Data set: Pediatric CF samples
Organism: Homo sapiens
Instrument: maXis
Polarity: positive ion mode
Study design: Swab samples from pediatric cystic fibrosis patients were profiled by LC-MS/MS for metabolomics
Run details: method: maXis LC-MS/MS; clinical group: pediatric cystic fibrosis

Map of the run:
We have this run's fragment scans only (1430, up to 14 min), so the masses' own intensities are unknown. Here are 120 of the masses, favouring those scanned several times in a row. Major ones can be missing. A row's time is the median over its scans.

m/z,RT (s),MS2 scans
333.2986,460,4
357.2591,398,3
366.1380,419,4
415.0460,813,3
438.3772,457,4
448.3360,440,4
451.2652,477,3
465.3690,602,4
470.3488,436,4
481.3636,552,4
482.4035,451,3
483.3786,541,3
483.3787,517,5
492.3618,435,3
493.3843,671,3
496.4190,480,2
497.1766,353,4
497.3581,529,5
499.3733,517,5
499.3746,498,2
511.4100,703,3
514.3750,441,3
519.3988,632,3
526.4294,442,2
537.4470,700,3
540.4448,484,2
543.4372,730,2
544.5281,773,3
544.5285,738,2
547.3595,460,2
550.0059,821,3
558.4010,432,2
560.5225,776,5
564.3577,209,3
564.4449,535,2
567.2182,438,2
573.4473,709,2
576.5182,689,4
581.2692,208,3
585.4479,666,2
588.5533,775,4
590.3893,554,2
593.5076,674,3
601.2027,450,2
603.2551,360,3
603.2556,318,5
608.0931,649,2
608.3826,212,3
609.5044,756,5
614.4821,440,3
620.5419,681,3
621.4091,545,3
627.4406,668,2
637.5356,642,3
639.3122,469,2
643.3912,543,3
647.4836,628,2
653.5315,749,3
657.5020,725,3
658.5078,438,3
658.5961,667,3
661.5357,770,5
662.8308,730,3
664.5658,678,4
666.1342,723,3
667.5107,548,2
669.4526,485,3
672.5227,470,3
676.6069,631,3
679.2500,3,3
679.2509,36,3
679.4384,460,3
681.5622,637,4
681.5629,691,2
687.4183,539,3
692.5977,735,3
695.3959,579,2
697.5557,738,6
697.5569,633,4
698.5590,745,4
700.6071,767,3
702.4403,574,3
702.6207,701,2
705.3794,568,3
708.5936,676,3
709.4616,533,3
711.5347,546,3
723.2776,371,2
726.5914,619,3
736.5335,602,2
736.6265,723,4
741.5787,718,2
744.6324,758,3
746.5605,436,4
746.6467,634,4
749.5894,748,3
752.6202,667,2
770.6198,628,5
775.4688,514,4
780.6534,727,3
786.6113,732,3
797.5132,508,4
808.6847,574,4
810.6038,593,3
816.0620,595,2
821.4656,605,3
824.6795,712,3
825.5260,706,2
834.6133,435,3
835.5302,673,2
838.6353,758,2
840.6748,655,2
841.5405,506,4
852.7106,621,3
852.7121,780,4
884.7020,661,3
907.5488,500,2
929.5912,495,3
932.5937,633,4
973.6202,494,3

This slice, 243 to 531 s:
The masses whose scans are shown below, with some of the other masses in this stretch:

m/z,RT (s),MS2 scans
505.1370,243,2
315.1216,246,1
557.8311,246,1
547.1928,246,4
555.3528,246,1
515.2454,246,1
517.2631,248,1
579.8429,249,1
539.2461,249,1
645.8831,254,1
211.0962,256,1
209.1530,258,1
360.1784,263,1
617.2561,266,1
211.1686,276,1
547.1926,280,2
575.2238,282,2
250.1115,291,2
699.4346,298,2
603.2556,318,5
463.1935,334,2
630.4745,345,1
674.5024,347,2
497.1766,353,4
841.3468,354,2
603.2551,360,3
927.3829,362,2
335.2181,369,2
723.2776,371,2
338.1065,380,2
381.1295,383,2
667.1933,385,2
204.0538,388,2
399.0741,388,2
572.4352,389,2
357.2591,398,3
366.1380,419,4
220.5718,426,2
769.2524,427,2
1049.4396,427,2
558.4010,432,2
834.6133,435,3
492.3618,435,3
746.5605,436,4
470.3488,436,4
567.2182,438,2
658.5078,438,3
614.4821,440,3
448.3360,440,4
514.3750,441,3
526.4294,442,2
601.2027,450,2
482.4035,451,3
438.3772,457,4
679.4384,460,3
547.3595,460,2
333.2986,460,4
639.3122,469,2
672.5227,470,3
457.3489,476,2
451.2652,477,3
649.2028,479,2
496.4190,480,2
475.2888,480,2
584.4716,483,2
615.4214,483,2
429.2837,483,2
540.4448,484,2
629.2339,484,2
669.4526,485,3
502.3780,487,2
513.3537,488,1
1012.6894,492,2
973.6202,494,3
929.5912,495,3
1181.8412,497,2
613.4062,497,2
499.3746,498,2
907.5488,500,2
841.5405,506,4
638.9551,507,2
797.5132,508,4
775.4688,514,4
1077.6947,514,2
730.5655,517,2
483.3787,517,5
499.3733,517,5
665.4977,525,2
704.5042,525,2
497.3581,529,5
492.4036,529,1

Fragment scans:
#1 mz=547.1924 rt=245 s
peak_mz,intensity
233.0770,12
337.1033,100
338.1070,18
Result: Tentative formulas, best first: C23H35N2O11S+, score 0.11.

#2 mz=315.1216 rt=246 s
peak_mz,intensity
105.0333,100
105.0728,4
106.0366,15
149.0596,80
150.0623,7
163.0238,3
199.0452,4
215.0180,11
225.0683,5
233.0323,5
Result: Likely Diethylene glycol dibenzoate, O=C(OCCOCCOC(=O)c1ccccc1)c1ccccc1 or a close isomer (C18H18O5, [M+H]+). A better scan would help confirm this. Estimated probability 0.70.
Assigned peaks:
149.0596 C9H9O2+
105.0333 C7H5O+
Ranked candidates for C18H18O5 [M+H]+:
Diethylene glycol dibenzoate, O=C(OCCOCCOC(=O)c1ccccc1)c1ccccc1 (38%)
2-[2-(2-benzoyloxyethoxy)ethyl]benzoic acid, O=C(OCCOCCc1ccccc1C(=O)O)c1ccccc1 (7%)
none of these (55%)

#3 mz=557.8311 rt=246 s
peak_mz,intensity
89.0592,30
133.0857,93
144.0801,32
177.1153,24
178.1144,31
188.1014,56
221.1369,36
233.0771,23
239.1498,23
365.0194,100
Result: By mass alone: 144.0801 C10H10N+, 133.0857 C6H13O3+, 89.0592 C4H9O2+.

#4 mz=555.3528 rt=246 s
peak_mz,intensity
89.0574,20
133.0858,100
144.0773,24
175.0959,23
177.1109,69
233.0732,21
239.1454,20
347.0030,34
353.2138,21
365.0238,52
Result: Best ion formula, uncertain: C30H51O9+. A better scan would help confirm this. Some main peaks are unassigned, so the spectrum may be mixed.

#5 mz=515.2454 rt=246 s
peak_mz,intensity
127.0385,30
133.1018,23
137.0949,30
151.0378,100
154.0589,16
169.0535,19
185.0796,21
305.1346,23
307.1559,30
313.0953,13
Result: No annotation.

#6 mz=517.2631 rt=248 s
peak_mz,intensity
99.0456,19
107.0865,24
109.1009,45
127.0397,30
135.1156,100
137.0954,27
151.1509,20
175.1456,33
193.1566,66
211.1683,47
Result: Best ion formula, uncertain: C25H41O11+.

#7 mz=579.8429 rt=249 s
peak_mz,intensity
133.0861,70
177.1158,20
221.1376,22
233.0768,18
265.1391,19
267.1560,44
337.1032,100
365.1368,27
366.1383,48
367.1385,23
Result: By mass alone: 133.0861 C6H13O3+.

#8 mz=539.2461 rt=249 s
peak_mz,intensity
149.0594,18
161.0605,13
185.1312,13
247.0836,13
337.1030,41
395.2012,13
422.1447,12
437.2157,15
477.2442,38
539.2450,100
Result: Best ion formula, uncertain: C25H40NaO11+. Another ion of the same compound would help confirm this.

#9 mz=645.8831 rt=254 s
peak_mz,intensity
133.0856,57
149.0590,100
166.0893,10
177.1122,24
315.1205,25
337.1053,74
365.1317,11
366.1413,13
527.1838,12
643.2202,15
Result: By mass alone: 133.0856 C6H13O3+.

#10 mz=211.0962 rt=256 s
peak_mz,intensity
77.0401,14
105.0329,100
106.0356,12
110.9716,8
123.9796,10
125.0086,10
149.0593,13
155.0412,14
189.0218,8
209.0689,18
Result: C11H15O4+; most likely C11H14O4 as [M+H]+. No structure assigned. A better scan would help confirm this. Estimated probability 0.87.
Assigned peaks:
149.0593 C9H9O2+ loss of C2H6O2
105.0329 C7H5O+
Ranked candidates for C11H14O4 [M+H]+:
2-(2-Hydroxyethoxy)ethyl benzoate, O=C(OCCOCCO)c1ccccc1 (31%)
none of these (69%)

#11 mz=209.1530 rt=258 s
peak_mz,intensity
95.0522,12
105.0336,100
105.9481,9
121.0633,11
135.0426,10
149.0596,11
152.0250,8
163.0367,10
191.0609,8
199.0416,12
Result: Best ion formula, uncertain: C13H21O2+. Estimated probability 0.85.
Assigned peaks:
105.0336 C7H5O+
Ranked candidates for C13H20O2 [M+H]+:
(2-(1-Propoxyethoxy)ethyl)benzene, CCCOC(C)OCCc1ccccc1 (23%)
1,2-dimethoxy-4-pentylbenzene, CCCCCc1ccc(OC)c(OC)c1 (3%)
none of these (74%)

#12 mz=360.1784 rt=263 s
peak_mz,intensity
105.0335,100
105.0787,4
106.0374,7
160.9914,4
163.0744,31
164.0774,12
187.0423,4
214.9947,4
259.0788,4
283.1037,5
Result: Best ion formula, uncertain: C20H26NO5+. Estimated probability 0.80.
Assigned peaks:
163.0744 C10H11O2+
105.0335 C7H5O+

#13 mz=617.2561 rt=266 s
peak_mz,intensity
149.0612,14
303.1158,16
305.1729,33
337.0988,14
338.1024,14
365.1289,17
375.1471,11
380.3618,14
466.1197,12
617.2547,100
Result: Best ion formula, uncertain: C30H42NaO12+. A better scan would help confirm this.

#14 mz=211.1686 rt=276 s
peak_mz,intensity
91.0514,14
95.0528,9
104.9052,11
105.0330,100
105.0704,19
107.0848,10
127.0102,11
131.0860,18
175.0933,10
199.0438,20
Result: Ion formula C13H23O2+; adduct and structure open.

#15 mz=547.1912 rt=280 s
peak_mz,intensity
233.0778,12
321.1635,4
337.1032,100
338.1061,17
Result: Tentative formulas, best first: C27H35N2O6S2+, score 0.10.

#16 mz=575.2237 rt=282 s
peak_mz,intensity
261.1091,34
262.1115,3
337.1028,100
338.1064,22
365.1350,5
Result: Best ion formula, uncertain: C31H36NaO9+. Estimated probability 0.60.
Assigned peaks:
365.1350 C20H22NaO5+
337.1028 C18H18NaO5+
261.1091 C13H18NaO4+

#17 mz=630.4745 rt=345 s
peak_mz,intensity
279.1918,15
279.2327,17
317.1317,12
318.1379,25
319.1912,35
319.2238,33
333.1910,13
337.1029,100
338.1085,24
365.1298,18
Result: Unknown.

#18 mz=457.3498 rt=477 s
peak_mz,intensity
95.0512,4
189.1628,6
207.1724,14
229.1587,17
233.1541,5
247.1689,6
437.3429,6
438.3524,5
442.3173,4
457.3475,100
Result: Losses from the precursor: HF to 437.3429.

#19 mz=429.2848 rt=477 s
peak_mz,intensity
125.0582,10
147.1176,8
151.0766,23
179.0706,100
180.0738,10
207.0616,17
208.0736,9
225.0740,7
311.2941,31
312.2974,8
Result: Best ion formula, uncertain: C24H37N4O3+. Estimated probability 0.54.
Assigned peaks:
179.0706 C10H11O3+
125.0582 C5H7N3O+•

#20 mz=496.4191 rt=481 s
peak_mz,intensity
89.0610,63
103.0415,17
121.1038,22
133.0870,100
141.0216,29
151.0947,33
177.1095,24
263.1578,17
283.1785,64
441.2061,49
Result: C26H58NO7+; most likely C26H54O7 as [M+NH4]+. No structure assigned. Some main peaks are unassigned, so the spectrum may be mixed.

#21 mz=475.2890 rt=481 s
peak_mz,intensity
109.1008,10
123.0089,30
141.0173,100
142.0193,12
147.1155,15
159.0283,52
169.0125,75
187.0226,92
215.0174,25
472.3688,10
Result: C24H43O9+; most likely C24H42O9 as [M+H]+. No structure assigned. Estimated probability 0.90.
Assigned peaks:
215.0174 C8H7O7+
187.0226 C7H7O6+
169.0125 C7H5O5+
159.0283 C6H7O5+
147.1155 C11H15+
141.0173 C6H5O4+
109.1008 C8H13+
Ranked candidates for C24H42O9 [M+H]+:
CCCCOC(=O)CC(C(=O)OCCCC)C(C(=O)OCCCC)C(O)C(=O)OCCCC (in silico) (12%)
none of these (88%)

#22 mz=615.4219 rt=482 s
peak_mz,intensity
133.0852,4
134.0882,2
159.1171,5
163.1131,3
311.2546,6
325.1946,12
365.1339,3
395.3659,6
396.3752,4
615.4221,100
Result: Best ion formula, uncertain: C35H60NaO7+.

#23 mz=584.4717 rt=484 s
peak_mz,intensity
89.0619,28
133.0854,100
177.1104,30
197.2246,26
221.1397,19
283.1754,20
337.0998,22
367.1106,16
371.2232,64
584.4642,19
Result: Tentatively CCCCCCCCCCCCCCOCCOCCOCCOCCOCCOCCOCCOCCO or a related isomer (C30H62O9, [M+NH4]+).

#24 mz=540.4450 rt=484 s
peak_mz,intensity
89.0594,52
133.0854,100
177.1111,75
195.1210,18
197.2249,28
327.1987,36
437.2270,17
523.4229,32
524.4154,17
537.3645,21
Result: C28H62NO8+; most likely C28H58O8 as [M+NH4]+. No structure assigned. Estimated probability 0.74. Likely class: Organooxygen compounds.
Assigned peaks:
524.4154 C27H58NO8+ loss of CH4
327.1987 C14H31O8+
197.2249 C14H29+
Ranked candidates for C28H58O8 [M+NH4]+:
CCCCCCCCCCCCCCOCCOCCOCCOCCOCCOCCOCCO (38%)
none of these (62%)

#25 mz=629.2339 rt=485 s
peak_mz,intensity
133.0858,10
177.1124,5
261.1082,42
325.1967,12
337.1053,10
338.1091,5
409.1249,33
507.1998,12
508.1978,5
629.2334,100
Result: Best ion formula, uncertain: C34H38NaO10+. Estimated probability 0.65.
Assigned peaks:
629.2334 C34H38NaO10+ (precursor)
338.1091 C27H14+•
261.1082 C13H18NaO4+

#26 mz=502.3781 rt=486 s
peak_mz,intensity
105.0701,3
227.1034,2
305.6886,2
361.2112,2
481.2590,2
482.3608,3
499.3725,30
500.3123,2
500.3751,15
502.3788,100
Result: By mass alone: 105.0701 C8H9+.

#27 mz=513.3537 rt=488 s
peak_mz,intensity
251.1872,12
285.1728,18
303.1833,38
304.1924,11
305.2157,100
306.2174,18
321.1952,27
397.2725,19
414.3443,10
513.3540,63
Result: Best ion formula, uncertain: C32H49O5+. A better scan would help confirm this. Some main peaks are unassigned, so the spectrum may be mixed.

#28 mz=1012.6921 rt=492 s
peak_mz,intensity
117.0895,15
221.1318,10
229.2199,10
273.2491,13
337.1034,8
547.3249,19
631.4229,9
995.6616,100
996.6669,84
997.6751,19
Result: Unknown.

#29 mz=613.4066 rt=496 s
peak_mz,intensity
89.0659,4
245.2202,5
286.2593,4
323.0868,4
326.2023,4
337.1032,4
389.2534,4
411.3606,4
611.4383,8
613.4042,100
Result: Best ion formula, uncertain: C35H58NaO7+. A better scan would help confirm this.

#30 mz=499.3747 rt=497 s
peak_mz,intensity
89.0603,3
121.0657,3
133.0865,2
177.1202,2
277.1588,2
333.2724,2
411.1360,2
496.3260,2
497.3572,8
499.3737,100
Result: Best ion formula, uncertain: C30H52NaO4+.

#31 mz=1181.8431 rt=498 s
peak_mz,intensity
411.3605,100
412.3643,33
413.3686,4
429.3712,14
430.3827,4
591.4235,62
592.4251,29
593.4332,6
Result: Ion formula C70H117O14+; adduct and structure open. Some main peaks are unassigned, so the spectrum may be mixed.

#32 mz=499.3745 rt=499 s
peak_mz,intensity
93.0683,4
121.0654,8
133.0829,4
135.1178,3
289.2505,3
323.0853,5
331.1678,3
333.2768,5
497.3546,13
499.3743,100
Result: Best ion formula, uncertain: C30H52NaO4+. A better scan would help confirm this.

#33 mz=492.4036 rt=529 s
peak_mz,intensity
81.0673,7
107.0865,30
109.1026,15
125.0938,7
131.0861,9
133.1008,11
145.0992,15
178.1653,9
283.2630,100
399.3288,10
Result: Best ion formula, uncertain: C30H54NO4+. Estimated probability 0.88.
Assigned peaks:
283.2630 C18H35O2+
133.1008 C10H13+
131.0861 C10H11+

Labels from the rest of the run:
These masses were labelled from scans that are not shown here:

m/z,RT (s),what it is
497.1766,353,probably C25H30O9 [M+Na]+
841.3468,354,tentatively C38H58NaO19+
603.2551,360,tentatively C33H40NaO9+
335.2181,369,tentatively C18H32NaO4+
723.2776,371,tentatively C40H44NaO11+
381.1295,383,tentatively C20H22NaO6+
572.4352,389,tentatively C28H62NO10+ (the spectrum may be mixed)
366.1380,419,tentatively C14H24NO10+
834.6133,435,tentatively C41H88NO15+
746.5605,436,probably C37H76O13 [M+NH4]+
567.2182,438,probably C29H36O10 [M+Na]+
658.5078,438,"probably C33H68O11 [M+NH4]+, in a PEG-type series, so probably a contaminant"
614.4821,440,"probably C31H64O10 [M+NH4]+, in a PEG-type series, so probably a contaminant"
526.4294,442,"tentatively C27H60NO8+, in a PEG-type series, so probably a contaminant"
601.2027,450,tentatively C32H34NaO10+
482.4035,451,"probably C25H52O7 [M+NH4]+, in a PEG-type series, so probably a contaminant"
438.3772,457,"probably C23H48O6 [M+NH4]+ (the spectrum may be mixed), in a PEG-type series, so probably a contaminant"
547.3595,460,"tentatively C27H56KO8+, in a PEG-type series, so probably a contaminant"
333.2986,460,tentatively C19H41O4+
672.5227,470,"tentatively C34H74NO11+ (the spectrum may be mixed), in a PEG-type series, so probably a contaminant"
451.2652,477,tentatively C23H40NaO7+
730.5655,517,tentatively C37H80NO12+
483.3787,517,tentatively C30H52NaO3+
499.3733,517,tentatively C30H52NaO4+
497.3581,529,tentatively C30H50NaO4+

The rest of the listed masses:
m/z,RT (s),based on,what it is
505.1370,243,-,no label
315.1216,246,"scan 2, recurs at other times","likely Diethylene glycol dibenzoate or an isomer, C18H18O5 [M+H]+, usually a lab contaminant (perhaps background, or a peak's tail)"
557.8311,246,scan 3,no label
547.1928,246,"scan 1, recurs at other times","no label (perhaps background, or a peak's tail)"
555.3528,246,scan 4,tentatively C30H51O9+ (the spectrum may be mixed)
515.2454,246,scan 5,no label
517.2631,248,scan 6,tentatively C25H41O11+
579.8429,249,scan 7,no label
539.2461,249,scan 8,tentatively C25H40NaO11+
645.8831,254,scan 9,no label
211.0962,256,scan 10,probably C11H14O4 [M+H]+
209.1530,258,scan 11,tentatively C13H21O2+
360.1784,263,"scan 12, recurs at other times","tentatively C20H26NO5+ (perhaps background, or a peak's tail)"
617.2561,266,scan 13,tentatively C30H42NaO12+
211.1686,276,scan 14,probably C13H23O2+
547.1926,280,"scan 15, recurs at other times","no label (perhaps background, or a peak's tail)"
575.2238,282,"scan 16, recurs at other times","tentatively C31H36NaO9+ (perhaps background, or a peak's tail)"
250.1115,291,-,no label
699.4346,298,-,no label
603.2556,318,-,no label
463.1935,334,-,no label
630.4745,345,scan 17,no label
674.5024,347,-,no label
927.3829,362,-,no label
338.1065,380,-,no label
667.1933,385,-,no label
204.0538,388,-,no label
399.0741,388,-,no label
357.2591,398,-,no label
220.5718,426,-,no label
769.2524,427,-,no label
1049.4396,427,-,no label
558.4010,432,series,"probably a PEG-type polymer or detergent, one of a series with steps of C2H4O"
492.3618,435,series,"probably a PEG-type polymer or detergent, one of a series with steps of C2H4O"
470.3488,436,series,"probably a PEG-type polymer or detergent, one of a series with steps of C2H4O"
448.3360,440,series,"probably a PEG-type polymer or detergent, one of a series with steps of C2H4O"
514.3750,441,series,"probably a PEG-type polymer or detergent, one of a series with steps of C2H4O"
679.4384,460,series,"probably a PEG-type polymer or detergent, one of a series with steps of C2H4O"
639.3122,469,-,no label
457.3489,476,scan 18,no label
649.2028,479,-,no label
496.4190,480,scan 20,"probably C26H54O7 [M+NH4]+ (the spectrum may be mixed), in a PEG-type series, so probably a contaminant"
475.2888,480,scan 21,probably C24H42O9 [M+H]+
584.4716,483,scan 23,"tentatively CCCCCCCCCCCCCCOCCOCCOCCOCCOCCOCCOCCOCCO or an isomer, C30H62O9 [M+NH4]+, usually a lab contaminant"
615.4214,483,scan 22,tentatively C35H60NaO7+
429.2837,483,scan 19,tentatively C24H37N4O3+
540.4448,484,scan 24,"probably C28H58O8 [M+NH4]+, in a PEG-type series, so probably a contaminant"
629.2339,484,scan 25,tentatively C34H38NaO10+
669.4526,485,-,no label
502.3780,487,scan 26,no label
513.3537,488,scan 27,tentatively C32H49O5+ (the spectrum may be mixed)
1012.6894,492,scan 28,no label
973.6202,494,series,"probably a PEG-type polymer or detergent, one of a series with steps of C2H4O"
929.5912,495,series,"probably a PEG-type polymer or detergent, one of a series with steps of C2H4O"
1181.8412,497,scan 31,probably C70H117O14+ (the spectrum may be mixed)
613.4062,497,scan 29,tentatively C35H58NaO7+
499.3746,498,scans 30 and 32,tentatively C30H52NaO4+
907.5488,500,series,"probably a PEG-type polymer or detergent, one of a series with steps of C2H4O"
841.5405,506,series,"probably a PEG-type polymer or detergent, one of a series with steps of C2H4O"
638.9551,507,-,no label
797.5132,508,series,"probably a PEG-type polymer or detergent, one of a series with steps of C2H4O"
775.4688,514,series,"probably a PEG-type polymer or detergent, one of a series with steps of C2H4O"
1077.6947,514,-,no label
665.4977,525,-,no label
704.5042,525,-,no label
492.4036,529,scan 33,tentatively C30H54NO4+